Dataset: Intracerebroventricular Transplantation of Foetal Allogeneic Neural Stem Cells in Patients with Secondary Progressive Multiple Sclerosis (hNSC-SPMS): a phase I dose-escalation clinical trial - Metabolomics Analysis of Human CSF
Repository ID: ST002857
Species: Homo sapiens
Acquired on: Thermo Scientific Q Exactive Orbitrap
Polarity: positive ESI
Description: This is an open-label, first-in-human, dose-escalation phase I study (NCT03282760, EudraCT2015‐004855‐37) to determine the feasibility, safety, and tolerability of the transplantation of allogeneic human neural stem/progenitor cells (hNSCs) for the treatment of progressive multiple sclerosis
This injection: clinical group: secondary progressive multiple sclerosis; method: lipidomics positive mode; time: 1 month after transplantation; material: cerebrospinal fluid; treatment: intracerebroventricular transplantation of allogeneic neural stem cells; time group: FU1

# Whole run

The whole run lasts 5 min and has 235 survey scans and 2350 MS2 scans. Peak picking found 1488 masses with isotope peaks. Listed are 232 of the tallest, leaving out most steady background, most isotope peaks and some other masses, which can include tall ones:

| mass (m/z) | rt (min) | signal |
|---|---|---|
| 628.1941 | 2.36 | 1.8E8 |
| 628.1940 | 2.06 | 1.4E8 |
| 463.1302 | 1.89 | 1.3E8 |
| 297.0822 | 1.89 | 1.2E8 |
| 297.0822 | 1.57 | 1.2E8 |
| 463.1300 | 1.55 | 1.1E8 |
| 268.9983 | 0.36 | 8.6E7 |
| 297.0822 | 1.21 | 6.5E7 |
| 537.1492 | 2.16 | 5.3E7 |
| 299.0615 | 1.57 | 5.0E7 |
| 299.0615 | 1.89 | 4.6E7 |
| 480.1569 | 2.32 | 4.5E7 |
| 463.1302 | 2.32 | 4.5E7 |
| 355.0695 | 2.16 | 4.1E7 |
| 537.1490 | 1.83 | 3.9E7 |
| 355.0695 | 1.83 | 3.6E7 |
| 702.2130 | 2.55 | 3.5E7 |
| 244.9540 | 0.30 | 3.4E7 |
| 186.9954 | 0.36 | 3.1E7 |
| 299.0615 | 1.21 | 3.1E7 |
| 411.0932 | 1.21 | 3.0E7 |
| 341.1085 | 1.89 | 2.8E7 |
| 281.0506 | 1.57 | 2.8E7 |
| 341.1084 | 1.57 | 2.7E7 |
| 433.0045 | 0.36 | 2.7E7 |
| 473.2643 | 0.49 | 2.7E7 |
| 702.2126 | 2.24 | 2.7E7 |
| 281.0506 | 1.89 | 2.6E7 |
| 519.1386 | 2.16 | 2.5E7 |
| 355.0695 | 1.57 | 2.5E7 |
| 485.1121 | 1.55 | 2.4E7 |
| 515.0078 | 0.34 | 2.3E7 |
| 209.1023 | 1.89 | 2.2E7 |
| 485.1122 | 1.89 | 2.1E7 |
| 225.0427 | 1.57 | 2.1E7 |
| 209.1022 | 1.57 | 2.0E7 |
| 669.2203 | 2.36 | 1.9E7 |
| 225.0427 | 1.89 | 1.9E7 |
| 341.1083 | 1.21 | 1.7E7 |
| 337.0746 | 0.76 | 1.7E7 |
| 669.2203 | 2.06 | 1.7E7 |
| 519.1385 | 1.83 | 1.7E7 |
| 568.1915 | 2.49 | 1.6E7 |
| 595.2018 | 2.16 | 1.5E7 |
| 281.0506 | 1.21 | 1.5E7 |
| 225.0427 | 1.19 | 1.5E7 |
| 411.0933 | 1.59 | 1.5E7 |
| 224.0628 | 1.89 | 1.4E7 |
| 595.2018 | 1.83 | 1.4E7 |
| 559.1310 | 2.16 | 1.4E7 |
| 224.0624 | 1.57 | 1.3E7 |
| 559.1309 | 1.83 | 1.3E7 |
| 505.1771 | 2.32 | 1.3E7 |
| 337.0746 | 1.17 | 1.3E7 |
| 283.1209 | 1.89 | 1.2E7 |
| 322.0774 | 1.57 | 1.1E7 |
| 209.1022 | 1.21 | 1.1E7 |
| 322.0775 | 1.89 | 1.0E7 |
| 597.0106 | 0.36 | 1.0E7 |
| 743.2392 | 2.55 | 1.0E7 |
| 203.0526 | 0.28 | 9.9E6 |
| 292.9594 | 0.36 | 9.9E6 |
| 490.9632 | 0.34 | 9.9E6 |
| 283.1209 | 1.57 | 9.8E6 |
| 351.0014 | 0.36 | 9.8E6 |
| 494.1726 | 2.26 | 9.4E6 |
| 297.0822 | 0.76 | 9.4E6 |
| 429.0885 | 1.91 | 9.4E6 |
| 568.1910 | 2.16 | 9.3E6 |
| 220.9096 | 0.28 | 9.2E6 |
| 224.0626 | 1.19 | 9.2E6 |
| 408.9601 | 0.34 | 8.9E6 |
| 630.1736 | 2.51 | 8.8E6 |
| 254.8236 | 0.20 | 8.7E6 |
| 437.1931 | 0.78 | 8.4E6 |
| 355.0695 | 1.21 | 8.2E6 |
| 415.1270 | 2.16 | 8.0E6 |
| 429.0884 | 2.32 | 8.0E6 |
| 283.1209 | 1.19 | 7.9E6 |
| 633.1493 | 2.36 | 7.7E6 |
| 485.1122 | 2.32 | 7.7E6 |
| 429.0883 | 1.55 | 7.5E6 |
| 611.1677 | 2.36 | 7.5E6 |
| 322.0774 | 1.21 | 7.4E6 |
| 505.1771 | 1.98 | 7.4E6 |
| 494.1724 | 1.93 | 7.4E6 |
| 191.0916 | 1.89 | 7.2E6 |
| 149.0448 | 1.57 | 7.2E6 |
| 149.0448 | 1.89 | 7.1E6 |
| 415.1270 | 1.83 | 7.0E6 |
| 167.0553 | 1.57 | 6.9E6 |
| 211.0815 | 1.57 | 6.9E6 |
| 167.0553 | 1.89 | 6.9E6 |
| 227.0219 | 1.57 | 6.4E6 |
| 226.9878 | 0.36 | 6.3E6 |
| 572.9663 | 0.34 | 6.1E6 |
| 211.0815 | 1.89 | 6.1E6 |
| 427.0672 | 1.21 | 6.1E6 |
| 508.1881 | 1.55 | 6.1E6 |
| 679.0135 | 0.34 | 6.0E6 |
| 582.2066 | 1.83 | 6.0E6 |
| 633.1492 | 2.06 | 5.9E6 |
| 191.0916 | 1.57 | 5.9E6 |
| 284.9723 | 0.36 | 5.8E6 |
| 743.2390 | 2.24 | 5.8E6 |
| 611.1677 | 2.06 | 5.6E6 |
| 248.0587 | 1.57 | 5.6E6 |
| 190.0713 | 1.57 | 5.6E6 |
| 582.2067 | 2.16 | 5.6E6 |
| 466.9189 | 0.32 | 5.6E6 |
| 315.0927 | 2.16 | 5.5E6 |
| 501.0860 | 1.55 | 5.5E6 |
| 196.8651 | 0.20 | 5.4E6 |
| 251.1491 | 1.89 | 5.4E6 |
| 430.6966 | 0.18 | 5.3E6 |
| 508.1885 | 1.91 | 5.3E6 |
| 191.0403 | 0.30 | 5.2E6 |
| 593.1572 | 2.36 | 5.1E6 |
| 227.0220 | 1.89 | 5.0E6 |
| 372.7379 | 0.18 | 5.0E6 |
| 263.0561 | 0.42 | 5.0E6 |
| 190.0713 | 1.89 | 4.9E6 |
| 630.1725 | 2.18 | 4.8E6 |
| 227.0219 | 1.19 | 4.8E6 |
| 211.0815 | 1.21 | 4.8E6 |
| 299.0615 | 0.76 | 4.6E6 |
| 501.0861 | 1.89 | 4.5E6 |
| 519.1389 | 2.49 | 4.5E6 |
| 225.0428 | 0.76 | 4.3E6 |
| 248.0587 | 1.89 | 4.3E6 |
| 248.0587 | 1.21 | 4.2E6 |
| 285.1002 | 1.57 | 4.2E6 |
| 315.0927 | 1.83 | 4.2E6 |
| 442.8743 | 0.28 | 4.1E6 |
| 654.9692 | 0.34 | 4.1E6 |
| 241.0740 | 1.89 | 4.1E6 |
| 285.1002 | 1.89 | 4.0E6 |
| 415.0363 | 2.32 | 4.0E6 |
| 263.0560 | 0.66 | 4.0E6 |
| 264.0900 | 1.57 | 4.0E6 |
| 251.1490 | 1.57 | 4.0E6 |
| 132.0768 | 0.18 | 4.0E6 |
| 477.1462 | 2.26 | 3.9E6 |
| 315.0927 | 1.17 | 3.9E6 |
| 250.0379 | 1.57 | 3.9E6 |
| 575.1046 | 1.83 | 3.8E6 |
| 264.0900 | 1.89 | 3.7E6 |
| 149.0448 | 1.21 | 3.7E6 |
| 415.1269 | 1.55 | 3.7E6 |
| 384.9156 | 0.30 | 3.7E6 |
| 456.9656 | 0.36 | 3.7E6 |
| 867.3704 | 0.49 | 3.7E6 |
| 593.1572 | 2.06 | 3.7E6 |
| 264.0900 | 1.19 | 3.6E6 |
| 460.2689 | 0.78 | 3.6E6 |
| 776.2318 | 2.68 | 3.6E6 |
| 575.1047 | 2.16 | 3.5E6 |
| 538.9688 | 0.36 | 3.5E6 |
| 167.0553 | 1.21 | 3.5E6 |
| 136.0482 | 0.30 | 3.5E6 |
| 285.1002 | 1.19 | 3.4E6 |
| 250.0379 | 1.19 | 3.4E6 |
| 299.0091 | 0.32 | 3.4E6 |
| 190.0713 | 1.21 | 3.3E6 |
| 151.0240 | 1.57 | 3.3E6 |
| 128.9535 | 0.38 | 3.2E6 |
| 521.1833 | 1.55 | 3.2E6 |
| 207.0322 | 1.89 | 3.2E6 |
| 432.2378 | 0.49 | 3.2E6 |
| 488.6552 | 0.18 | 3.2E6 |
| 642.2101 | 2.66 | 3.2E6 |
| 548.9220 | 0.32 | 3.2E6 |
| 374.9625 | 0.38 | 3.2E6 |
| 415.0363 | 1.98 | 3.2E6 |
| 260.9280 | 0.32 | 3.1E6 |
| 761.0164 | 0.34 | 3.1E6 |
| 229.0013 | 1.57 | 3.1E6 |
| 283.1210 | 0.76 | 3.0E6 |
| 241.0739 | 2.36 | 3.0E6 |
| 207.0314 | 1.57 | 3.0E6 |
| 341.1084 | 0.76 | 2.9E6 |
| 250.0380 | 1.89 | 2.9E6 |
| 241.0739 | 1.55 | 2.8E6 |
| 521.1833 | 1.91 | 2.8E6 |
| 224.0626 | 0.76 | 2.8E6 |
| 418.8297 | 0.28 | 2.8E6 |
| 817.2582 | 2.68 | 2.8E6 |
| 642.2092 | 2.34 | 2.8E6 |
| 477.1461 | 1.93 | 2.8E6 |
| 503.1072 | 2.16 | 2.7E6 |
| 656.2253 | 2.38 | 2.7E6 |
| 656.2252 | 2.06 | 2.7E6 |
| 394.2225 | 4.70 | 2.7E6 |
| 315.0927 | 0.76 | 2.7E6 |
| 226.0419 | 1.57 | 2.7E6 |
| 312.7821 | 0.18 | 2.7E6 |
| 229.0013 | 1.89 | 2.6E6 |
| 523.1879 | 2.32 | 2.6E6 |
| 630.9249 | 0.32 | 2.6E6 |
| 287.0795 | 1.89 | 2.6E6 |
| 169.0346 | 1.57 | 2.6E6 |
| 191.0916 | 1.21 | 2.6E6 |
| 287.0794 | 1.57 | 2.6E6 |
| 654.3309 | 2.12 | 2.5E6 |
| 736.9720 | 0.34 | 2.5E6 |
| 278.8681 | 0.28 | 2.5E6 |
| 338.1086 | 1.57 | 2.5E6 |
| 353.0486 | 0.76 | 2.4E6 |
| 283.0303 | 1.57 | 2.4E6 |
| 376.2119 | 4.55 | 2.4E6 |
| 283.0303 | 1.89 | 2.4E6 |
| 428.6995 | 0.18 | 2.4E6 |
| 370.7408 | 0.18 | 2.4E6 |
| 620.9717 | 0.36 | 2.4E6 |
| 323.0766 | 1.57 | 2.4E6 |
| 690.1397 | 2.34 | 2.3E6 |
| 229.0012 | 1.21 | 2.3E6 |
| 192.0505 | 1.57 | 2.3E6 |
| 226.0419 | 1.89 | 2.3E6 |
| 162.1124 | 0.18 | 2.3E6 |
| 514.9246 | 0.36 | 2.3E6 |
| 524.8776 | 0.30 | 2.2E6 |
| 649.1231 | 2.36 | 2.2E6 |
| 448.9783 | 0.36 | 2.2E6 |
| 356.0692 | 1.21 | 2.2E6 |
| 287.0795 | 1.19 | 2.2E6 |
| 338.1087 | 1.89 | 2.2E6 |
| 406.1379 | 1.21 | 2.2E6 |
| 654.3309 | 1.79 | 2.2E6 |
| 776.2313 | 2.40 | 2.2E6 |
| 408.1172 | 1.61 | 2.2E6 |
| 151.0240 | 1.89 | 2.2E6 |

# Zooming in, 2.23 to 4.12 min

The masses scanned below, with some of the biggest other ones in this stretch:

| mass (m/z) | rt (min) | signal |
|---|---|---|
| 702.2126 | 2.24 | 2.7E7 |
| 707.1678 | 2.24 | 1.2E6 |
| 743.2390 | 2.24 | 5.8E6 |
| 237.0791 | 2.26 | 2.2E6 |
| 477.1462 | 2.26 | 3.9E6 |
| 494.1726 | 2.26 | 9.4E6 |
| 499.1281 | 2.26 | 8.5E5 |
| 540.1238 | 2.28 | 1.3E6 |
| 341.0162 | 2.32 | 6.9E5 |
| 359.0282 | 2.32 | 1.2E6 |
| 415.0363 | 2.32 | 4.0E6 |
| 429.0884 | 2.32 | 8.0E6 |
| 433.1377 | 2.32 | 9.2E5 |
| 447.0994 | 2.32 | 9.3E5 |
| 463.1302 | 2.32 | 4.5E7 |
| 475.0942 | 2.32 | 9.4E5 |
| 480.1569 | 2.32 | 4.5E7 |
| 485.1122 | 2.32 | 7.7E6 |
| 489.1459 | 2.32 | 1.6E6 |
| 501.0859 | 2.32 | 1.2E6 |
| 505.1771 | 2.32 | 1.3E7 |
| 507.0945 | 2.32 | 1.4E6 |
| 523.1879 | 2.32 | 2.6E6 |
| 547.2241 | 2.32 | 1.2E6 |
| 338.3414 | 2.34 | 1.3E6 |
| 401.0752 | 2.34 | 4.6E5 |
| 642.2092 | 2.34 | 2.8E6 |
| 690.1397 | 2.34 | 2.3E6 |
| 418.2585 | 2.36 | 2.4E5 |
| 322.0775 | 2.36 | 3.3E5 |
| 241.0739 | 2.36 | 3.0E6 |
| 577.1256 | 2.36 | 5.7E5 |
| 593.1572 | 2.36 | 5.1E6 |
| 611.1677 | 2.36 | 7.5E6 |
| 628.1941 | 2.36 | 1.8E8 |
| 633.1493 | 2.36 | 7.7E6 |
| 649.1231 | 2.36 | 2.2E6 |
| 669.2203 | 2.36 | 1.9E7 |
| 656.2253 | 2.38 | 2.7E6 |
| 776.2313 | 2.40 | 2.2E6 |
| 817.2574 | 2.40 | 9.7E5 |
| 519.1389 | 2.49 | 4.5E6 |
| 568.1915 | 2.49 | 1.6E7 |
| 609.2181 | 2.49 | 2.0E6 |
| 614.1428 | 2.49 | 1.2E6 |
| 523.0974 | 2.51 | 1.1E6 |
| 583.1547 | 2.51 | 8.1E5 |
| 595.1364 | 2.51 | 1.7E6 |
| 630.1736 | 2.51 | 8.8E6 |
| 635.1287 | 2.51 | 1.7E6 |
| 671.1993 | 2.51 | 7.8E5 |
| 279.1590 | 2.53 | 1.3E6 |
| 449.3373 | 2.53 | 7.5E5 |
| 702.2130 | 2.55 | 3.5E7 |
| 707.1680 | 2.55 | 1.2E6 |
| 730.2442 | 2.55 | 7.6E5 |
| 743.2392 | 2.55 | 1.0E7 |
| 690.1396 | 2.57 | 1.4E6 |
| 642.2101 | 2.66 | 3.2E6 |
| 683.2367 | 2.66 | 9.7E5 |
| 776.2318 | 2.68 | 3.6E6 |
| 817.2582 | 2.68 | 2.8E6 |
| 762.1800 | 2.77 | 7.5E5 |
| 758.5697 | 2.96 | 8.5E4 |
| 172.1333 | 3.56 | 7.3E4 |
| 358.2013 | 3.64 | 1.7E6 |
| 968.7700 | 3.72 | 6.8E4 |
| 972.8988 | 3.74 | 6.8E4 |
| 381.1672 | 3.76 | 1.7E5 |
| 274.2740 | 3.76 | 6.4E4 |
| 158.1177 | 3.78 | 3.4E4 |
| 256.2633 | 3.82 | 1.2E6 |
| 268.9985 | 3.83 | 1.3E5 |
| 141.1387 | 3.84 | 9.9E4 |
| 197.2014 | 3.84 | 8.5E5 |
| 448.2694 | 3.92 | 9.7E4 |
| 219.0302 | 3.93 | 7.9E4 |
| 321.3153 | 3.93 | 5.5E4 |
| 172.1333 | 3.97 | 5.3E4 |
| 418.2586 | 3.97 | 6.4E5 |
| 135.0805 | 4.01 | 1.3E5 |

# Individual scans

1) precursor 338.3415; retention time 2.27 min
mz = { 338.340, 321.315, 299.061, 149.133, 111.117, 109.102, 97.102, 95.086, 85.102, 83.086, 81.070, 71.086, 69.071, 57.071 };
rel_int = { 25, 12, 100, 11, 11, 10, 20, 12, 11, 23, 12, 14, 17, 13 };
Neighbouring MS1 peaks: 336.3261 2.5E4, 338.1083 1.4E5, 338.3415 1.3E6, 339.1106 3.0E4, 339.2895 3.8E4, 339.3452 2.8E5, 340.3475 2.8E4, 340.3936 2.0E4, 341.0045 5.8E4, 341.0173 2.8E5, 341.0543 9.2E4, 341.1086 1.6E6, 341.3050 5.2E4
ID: Composition C22H44NO+; not identified further. Class: Fatty Acyls.
Peak formulas, by exact mass:
m/z 57.071 C4H9+
m/z 69.071 C5H9+
m/z 71.086 C5H11+
m/z 81.070 C6H9+
m/z 83.086 C6H11+
m/z 85.102 C6H13+
m/z 95.086 C7H11+
m/z 97.102 C7H13+
m/z 109.102 C8H13+
m/z 111.117 C8H15+
m/z 149.133 C11H17+
m/z 321.315 C22H41O+ (loss of NH3)
m/z 338.340 precursor

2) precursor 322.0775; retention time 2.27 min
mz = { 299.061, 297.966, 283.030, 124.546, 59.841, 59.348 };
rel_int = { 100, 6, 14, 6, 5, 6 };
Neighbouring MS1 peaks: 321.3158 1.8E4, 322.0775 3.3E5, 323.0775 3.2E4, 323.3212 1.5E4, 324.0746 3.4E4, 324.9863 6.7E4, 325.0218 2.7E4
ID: Likely siloxane background ion. This scan alone may not settle the call.

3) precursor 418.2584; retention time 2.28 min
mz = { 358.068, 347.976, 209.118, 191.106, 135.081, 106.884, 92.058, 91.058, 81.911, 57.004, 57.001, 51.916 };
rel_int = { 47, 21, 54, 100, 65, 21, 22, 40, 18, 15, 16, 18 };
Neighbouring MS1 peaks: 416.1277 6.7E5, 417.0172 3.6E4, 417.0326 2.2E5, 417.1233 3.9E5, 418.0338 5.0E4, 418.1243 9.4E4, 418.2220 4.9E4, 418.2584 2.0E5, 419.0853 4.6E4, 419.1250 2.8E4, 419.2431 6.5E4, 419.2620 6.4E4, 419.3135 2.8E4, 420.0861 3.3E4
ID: C24H36NO5+; most likely C24H32O5 as [M+NH4]+. No structure assigned. This scan alone may not settle the call.
Peak formulas, by exact mass:
m/z 135.081 C9H11O+
m/z 191.106 C12H15O2+
m/z 209.118 C12H17O3+
Structure candidates for C24H32O5 [M+NH4]+, most likely first:
CCCOCC(O)COc1ccc(C(C)(C)c2ccc(OCC3CO3)cc2)cc1: 0.24
CC(C)OCC(O)COc1ccc(C(C)(C)c2ccc(OCC3CO3)cc2)cc1 (in silico): 0.14
other: 0.62

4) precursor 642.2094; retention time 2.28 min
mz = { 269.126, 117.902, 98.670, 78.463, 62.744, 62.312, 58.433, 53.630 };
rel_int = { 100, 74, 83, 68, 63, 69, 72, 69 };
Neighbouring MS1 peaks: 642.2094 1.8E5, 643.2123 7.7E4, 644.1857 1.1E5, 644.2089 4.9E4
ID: Likely siloxane background ion. This scan alone may not settle the call.

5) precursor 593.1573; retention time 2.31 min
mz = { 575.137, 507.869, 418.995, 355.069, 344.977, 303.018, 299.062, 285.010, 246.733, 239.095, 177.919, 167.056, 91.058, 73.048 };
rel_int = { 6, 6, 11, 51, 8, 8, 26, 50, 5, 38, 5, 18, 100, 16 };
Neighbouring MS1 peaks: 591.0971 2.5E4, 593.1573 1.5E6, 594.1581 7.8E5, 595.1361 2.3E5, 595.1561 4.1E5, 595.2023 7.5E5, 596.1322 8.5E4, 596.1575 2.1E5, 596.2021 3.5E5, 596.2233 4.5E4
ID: Likely siloxane background ion.

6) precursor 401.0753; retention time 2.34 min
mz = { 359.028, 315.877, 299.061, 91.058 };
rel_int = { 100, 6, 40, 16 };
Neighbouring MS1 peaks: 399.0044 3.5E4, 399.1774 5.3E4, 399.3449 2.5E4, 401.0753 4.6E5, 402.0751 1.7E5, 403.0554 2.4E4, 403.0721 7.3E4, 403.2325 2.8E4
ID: Likely siloxane background ion.

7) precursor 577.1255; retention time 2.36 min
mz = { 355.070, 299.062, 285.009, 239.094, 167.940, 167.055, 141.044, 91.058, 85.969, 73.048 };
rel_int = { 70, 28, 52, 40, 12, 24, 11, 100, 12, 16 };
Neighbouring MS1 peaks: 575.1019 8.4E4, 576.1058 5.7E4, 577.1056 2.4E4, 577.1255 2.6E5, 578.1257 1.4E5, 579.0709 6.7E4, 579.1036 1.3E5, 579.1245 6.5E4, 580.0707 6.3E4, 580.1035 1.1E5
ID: Likely siloxane background ion.

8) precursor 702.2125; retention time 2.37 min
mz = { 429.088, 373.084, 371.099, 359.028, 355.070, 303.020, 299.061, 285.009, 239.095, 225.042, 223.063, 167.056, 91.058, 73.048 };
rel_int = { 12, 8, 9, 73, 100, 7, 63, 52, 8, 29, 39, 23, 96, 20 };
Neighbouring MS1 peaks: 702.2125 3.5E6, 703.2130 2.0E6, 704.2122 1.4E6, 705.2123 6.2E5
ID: Likely siloxane background ion.

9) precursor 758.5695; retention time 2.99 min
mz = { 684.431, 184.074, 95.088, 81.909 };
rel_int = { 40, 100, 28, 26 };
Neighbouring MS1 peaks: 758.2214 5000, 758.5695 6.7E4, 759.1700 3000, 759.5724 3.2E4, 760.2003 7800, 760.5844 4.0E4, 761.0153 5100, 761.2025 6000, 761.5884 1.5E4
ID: C42H81NO8P+; most likely C42H80NO8P as [M+H]+. No structure assigned.
Peak formulas, by exact mass:
m/z 184.074 C5H15NO4P+

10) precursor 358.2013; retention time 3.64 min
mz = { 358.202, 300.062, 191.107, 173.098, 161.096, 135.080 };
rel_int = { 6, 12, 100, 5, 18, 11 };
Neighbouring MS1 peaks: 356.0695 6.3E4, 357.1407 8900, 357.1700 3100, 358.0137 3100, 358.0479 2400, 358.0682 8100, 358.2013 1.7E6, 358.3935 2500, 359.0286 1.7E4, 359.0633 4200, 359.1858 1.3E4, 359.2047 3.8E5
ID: Composition C21H28NO4+; not identified further. Another ion of the same compound would help confirm this.
Peak formulas, by exact mass:
m/z 135.080 C9H11O+
m/z 161.096 C11H13O+
m/z 173.098 C12H13O+
m/z 191.107 C12H15O2+
m/z 358.202 precursor

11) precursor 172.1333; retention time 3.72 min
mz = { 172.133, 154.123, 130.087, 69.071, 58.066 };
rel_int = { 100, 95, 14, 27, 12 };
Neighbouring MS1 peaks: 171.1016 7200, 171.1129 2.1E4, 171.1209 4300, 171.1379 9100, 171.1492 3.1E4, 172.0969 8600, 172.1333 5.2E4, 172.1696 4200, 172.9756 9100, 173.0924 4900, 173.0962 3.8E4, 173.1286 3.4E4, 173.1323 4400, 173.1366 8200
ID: C9H18NO2+; most likely C9H17NO2 as [M+H]+. No structure assigned.
Peak formulas, by exact mass:
m/z 58.066 C3H8N+
m/z 69.071 C5H9+
m/z 130.087 C6H12NO2+ (loss of C3H6)
m/z 154.123 C9H16NO+ (loss of H2O)
m/z 172.133 precursor

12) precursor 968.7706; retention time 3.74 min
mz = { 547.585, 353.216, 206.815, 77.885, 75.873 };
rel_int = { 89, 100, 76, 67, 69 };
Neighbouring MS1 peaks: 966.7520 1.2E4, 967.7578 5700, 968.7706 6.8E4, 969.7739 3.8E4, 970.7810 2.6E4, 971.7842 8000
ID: Ion formula probably C63H102NO6+. Much of the strong signal is not assigned to this ion.

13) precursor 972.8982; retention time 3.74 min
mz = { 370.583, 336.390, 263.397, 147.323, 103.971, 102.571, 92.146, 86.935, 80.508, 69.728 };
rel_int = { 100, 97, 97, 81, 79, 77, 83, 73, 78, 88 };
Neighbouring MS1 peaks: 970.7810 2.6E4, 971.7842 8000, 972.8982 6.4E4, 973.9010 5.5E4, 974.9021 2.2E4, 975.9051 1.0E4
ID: Ion formula probably C62H118NO6+. Much of the strong signal is not assigned to this ion.

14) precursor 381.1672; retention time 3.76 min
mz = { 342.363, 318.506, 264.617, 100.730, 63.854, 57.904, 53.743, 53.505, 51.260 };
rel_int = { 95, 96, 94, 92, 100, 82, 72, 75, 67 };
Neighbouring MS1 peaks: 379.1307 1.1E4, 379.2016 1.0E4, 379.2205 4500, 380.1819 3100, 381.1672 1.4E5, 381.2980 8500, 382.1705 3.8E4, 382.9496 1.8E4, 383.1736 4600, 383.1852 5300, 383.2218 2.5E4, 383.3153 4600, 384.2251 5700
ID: Composition C21H26NaO5+; not identified further. Another ion of the same compound would help confirm this. Much of the strong signal is not assigned to this ion.

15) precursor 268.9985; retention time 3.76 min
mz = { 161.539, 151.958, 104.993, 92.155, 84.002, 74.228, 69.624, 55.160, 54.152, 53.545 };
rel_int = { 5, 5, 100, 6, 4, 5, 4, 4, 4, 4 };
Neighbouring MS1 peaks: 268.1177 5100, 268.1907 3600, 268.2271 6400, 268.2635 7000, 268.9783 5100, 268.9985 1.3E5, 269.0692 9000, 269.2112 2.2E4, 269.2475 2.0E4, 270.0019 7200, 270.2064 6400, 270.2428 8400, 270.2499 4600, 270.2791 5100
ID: Reads as salt cluster ion (C6H9O6Na4+). This scan alone may not settle the call.

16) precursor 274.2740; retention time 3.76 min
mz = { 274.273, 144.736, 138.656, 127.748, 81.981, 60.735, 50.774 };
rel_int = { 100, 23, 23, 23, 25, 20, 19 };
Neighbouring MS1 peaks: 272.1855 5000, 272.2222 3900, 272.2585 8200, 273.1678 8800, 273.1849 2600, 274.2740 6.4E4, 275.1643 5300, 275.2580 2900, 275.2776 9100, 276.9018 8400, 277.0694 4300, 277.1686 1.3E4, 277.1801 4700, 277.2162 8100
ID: Ion formula probably C16H36NO2+. This scan alone may not settle the call. Much of the strong signal is not assigned to this ion.

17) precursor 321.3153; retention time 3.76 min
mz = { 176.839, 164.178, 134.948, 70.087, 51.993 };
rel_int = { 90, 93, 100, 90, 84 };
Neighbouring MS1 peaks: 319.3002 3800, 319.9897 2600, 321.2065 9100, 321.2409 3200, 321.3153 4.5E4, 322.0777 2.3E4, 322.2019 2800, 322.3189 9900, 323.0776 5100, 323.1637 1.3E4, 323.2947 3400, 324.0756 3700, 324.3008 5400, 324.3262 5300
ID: Composition C22H41O+; not identified further. Another ion of the same compound would help confirm this. Much of the strong signal is not assigned to this ion.

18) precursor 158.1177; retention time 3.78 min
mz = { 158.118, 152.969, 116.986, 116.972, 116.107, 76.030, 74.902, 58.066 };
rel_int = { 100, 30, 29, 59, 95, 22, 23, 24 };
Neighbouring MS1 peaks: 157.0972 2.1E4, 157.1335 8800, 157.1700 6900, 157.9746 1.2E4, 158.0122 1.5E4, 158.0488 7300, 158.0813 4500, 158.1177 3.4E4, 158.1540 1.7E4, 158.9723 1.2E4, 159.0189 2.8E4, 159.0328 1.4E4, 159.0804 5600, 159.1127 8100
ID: C8H16NO2+; most likely C8H15NO2 as [M+H]+. No structure assigned. The spectrum may be mixed.

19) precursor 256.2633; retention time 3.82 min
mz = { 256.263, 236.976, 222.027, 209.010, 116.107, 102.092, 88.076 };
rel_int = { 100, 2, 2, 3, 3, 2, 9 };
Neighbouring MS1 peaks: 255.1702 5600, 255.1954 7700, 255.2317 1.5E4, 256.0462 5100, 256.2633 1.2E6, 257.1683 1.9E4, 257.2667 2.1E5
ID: C16H34NO+; most likely C16H33NO as [M+H]+. No structure assigned. Class: Fatty Acyls.
Peak formulas, by exact mass:
m/z 88.076 C4H10NO+
m/z 102.092 C5H12NO+
m/z 116.107 C6H14NO+
m/z 256.263 precursor
Structure candidates for C16H33NO [M+H]+, most likely first:
Palmitamide, CCCCCCCCCCCCCCCC(N)=O: 0.10
N-ethyltetradecanamide, CCCCCCCCCCCCCC(=O)NCC: 0.05
N-methylpentadecanamide, CCCCCCCCCCCCCCC(=O)NC: 0.05
other: 0.80

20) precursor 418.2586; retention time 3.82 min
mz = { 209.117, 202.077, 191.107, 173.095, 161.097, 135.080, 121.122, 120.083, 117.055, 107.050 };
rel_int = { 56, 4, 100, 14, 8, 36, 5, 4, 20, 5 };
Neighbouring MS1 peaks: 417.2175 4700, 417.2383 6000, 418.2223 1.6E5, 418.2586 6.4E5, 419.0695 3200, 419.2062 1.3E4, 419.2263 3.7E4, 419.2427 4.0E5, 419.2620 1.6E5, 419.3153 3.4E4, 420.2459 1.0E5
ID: C24H36NO5+; most likely C24H32O5 as [M+NH4]+. No structure assigned.
Peak formulas, by exact mass:
m/z 107.050 C7H7O+
m/z 117.055 C5H9O3+
m/z 135.080 C9H11O+
m/z 161.097 C11H13O+
m/z 191.107 C12H15O2+
m/z 209.117 C12H17O3+
Structure candidates for C24H32O5 [M+NH4]+, most likely first:
CCCOCC(O)COc1ccc(C(C)(C)c2ccc(OCC3CO3)cc2)cc1: 0.27
CC(C)OCC(O)COc1ccc(C(C)(C)c2ccc(OCC3CO3)cc2)cc1 (in silico): 0.16
other: 0.57

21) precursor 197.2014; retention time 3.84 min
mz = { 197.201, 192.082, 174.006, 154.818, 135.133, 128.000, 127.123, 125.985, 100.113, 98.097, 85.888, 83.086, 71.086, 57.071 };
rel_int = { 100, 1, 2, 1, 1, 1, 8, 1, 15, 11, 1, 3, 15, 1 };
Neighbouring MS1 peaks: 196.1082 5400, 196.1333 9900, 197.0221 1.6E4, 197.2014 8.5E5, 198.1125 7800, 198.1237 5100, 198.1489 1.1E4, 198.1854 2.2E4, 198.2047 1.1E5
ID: Composition C12H25N2+; not identified further.
Peak formulas, by exact mass:
m/z 57.071 C4H9+
m/z 71.086 C5H11+
m/z 83.086 C6H11+
m/z 98.097 C6H12N+ (loss of C6H13N)
m/z 100.113 C6H14N+ (loss of C6H11N)
m/z 127.123 C7H15N2+ (loss of C5H10)
m/z 197.201 precursor

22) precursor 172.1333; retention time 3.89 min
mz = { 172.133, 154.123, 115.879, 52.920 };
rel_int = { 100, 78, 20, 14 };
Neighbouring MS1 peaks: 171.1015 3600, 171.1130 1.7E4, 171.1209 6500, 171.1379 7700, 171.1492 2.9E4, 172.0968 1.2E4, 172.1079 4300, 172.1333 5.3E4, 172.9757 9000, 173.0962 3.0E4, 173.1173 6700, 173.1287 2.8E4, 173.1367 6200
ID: Composition C9H18NO2+; not identified further.
Peak formulas, by exact mass:
m/z 154.123 C9H16NO+ (loss of H2O)
m/z 172.133 precursor

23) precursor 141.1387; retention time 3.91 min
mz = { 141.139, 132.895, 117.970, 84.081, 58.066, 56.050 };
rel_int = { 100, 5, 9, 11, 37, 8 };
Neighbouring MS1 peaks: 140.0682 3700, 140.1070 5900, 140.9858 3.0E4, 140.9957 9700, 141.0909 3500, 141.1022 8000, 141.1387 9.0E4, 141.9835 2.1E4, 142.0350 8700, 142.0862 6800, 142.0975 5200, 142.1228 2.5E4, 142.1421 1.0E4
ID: Composition C8H17N2+; not identified further.
Peak formulas, by exact mass:
m/z 56.050 C3H6N+ (loss of C5H11N)
m/z 58.066 C3H8N+ (loss of C5H9N)
m/z 84.081 C5H10N+ (loss of C3H7N)
m/z 141.139 precursor

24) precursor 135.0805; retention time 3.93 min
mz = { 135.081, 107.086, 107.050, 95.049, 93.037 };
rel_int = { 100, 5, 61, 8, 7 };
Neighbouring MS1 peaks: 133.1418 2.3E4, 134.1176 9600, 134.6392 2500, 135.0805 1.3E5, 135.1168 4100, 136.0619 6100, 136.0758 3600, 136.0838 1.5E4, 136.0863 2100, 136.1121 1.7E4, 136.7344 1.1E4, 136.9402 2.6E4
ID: Composition C9H11O+; not identified further.
Peak formulas, by exact mass:
m/z 95.049 C6H7O+ (loss of C3H4)
m/z 107.050 C7H7O+ (loss of C2H4)
m/z 107.086 C8H11+ (loss of CO)
m/z 135.081 precursor
Structure candidates, most likely first:
1-phenoxypropan-2-ol, CC(O)COc1ccccc1 as [M+H-H2O]+: 0.15
anol, CC=Cc1ccc(O)cc1 as [M+H]+: 0.05
other: 0.80

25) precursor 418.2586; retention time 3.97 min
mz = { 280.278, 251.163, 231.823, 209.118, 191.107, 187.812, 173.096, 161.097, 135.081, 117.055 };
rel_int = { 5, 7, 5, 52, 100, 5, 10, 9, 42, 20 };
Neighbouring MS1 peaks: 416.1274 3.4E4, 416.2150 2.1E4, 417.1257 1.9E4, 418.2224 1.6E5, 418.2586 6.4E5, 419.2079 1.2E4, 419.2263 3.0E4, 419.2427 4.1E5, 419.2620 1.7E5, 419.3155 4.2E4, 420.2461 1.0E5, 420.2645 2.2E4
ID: C24H36NO5+; most likely C24H32O5 as [M+NH4]+. No structure assigned.
Peak formulas, by exact mass:
m/z 117.055 C5H9O3+
m/z 135.081 C9H11O+
m/z 161.097 C11H13O+
m/z 173.096 C12H13O+
m/z 191.107 C12H15O2+
m/z 209.118 C12H17O3+
Structure candidates for C24H32O5 [M+NH4]+, most likely first:
CCCOCC(O)COc1ccc(C(C)(C)c2ccc(OCC3CO3)cc2)cc1: 0.27
CC(C)OCC(O)COc1ccc(C(C)(C)c2ccc(OCC3CO3)cc2)cc1 (in silico): 0.16
other: 0.57

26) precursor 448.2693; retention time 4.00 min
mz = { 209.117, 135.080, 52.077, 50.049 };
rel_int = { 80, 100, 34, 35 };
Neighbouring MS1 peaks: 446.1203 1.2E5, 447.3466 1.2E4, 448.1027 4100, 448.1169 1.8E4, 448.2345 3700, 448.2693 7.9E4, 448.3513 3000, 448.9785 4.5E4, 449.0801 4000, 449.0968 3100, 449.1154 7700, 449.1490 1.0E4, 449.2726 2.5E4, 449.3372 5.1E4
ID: Composition C25H38NO6+; not identified further.
Peak formulas, by exact mass:
m/z 135.080 C9H11O+
m/z 209.117 C12H17O3+
Structure candidates for C25H34O6 [M+NH4]+, most likely first:
CCCCOCC(=O)COc1ccc(C(C)(C)c2ccc(OCC(O)CO)cc2)cc1: 0.15
other: 0.85

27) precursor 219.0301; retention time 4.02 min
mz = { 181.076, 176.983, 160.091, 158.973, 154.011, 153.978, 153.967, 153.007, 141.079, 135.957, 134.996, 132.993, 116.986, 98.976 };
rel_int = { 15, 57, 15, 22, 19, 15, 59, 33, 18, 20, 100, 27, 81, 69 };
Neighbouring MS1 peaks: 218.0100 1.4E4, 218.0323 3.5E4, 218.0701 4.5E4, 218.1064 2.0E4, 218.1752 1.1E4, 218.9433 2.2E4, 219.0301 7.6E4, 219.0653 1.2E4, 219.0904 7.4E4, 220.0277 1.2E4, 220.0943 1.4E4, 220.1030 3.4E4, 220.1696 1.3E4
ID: Likely inorganic or metal-containing ion. The spectrum may be mixed.

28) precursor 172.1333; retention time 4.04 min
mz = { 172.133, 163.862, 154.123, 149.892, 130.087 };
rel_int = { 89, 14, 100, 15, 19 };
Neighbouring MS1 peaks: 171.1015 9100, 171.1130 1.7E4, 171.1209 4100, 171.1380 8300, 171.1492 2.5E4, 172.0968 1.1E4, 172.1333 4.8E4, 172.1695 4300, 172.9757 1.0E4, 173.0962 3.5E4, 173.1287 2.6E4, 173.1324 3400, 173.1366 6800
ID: Composition C9H18NO2+; not identified further.
Peak formulas, by exact mass:
m/z 130.087 C6H12NO2+ (loss of C3H6)
m/z 154.123 C9H16NO+ (loss of H2O)
m/z 172.133 precursor

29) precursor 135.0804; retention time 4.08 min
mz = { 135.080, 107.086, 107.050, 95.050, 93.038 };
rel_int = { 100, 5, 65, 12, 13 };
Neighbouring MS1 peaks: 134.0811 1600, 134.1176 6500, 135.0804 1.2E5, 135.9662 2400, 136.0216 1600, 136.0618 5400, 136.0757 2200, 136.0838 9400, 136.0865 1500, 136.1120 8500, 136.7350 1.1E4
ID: Composition C9H11O+; not identified further.
Peak formulas, by exact mass:
m/z 95.050 C6H7O+ (loss of C3H4)
m/z 107.050 C7H7O+ (loss of C2H4)
m/z 107.086 C8H11+ (loss of CO)
m/z 135.080 precursor
Structure candidates, most likely first:
1-phenoxypropan-2-ol, CC(O)COc1ccccc1 as [M+H-H2O]+: 0.15
anol, CC=Cc1ccc(O)cc1 as [M+H]+: 0.05
other: 0.80

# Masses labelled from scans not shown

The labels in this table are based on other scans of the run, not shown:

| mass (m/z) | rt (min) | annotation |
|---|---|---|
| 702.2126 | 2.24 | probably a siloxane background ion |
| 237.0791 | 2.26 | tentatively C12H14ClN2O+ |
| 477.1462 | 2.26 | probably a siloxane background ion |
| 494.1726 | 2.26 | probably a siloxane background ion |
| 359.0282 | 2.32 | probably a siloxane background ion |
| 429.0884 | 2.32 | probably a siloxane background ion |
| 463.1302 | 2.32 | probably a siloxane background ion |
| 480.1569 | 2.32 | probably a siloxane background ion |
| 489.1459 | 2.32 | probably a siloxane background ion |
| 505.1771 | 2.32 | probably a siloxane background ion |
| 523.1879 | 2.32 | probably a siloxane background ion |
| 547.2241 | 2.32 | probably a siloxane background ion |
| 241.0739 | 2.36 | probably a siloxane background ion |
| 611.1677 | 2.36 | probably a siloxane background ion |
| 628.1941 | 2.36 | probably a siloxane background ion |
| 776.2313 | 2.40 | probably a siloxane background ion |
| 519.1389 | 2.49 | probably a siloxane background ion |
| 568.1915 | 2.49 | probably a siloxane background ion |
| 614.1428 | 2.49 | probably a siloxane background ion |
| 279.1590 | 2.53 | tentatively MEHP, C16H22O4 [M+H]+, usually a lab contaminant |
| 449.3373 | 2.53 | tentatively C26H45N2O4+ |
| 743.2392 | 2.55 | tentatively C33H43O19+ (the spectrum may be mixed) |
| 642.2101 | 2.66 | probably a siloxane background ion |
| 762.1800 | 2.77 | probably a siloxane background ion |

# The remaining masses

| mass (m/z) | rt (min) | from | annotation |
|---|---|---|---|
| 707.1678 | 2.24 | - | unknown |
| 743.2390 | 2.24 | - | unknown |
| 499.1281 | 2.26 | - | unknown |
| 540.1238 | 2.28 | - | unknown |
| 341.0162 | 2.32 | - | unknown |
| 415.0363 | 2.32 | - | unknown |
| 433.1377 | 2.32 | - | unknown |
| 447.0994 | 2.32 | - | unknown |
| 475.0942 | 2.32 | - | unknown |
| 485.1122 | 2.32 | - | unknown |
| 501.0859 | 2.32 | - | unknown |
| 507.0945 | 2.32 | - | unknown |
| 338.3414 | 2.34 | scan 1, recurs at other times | C22H44NO+ (perhaps background, or a peak's tail) |
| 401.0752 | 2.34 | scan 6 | probably a siloxane background ion |
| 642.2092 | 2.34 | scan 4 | probably a siloxane background ion |
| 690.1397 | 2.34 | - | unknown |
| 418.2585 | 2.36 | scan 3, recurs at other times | probably C24H32O5 [M+NH4]+ (perhaps background, or a peak's tail) |
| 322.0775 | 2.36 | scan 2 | probably a siloxane background ion |
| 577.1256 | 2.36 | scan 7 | probably a siloxane background ion |
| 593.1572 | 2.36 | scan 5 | probably a siloxane background ion |
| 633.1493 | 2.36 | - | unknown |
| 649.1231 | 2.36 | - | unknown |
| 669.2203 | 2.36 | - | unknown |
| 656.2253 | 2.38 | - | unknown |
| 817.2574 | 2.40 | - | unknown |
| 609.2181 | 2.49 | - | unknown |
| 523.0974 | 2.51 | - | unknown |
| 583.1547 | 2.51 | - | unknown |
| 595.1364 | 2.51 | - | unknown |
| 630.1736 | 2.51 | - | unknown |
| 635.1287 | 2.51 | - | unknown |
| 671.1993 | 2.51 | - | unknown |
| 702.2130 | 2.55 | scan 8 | probably a siloxane background ion |
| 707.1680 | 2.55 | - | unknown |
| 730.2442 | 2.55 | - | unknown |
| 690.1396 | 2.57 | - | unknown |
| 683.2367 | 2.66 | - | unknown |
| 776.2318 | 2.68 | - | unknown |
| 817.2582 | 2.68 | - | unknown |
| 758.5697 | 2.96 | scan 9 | probably C42H80NO8P [M+H]+ |
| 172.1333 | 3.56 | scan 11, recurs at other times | probably C9H17NO2 [M+H]+ (perhaps background, or a peak's tail) |
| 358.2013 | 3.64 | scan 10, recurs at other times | probably C21H28NO4+ (perhaps background, or a peak's tail) |
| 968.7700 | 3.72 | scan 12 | tentatively C63H102NO6+ (the spectrum may be mixed) |
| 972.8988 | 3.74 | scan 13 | tentatively C62H118NO6+ (the spectrum may be mixed) |
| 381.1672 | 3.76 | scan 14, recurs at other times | probably C21H26NaO5+ (the spectrum may be mixed) (perhaps background, or a peak's tail) |
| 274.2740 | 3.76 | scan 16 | tentatively C16H36NO2+ (the spectrum may be mixed) |
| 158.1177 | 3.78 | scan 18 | probably C8H15NO2 [M+H]+ (the spectrum may be mixed) |
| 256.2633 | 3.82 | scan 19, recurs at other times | probably C16H33NO [M+H]+ (perhaps background, or a peak's tail) |
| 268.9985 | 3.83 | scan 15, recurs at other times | probably a salt cluster ion (perhaps background, or a peak's tail) |
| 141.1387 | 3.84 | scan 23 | C8H17N2+ |
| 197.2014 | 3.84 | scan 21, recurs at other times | C12H25N2+ (perhaps background, or a peak's tail) |
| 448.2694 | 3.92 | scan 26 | C25H38NO6+ |
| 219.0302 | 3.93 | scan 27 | probably an inorganic or metal-containing ion |
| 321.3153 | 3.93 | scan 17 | probably C22H41O+ (the spectrum may be mixed) |
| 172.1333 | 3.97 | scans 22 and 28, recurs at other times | C9H18NO2+ (perhaps background, or a peak's tail) |
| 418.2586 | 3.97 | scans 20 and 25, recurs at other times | probably C24H32O5 [M+NH4]+ (perhaps background, or a peak's tail) |
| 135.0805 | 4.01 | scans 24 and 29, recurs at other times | C9H11O+ (perhaps background, or a peak's tail) |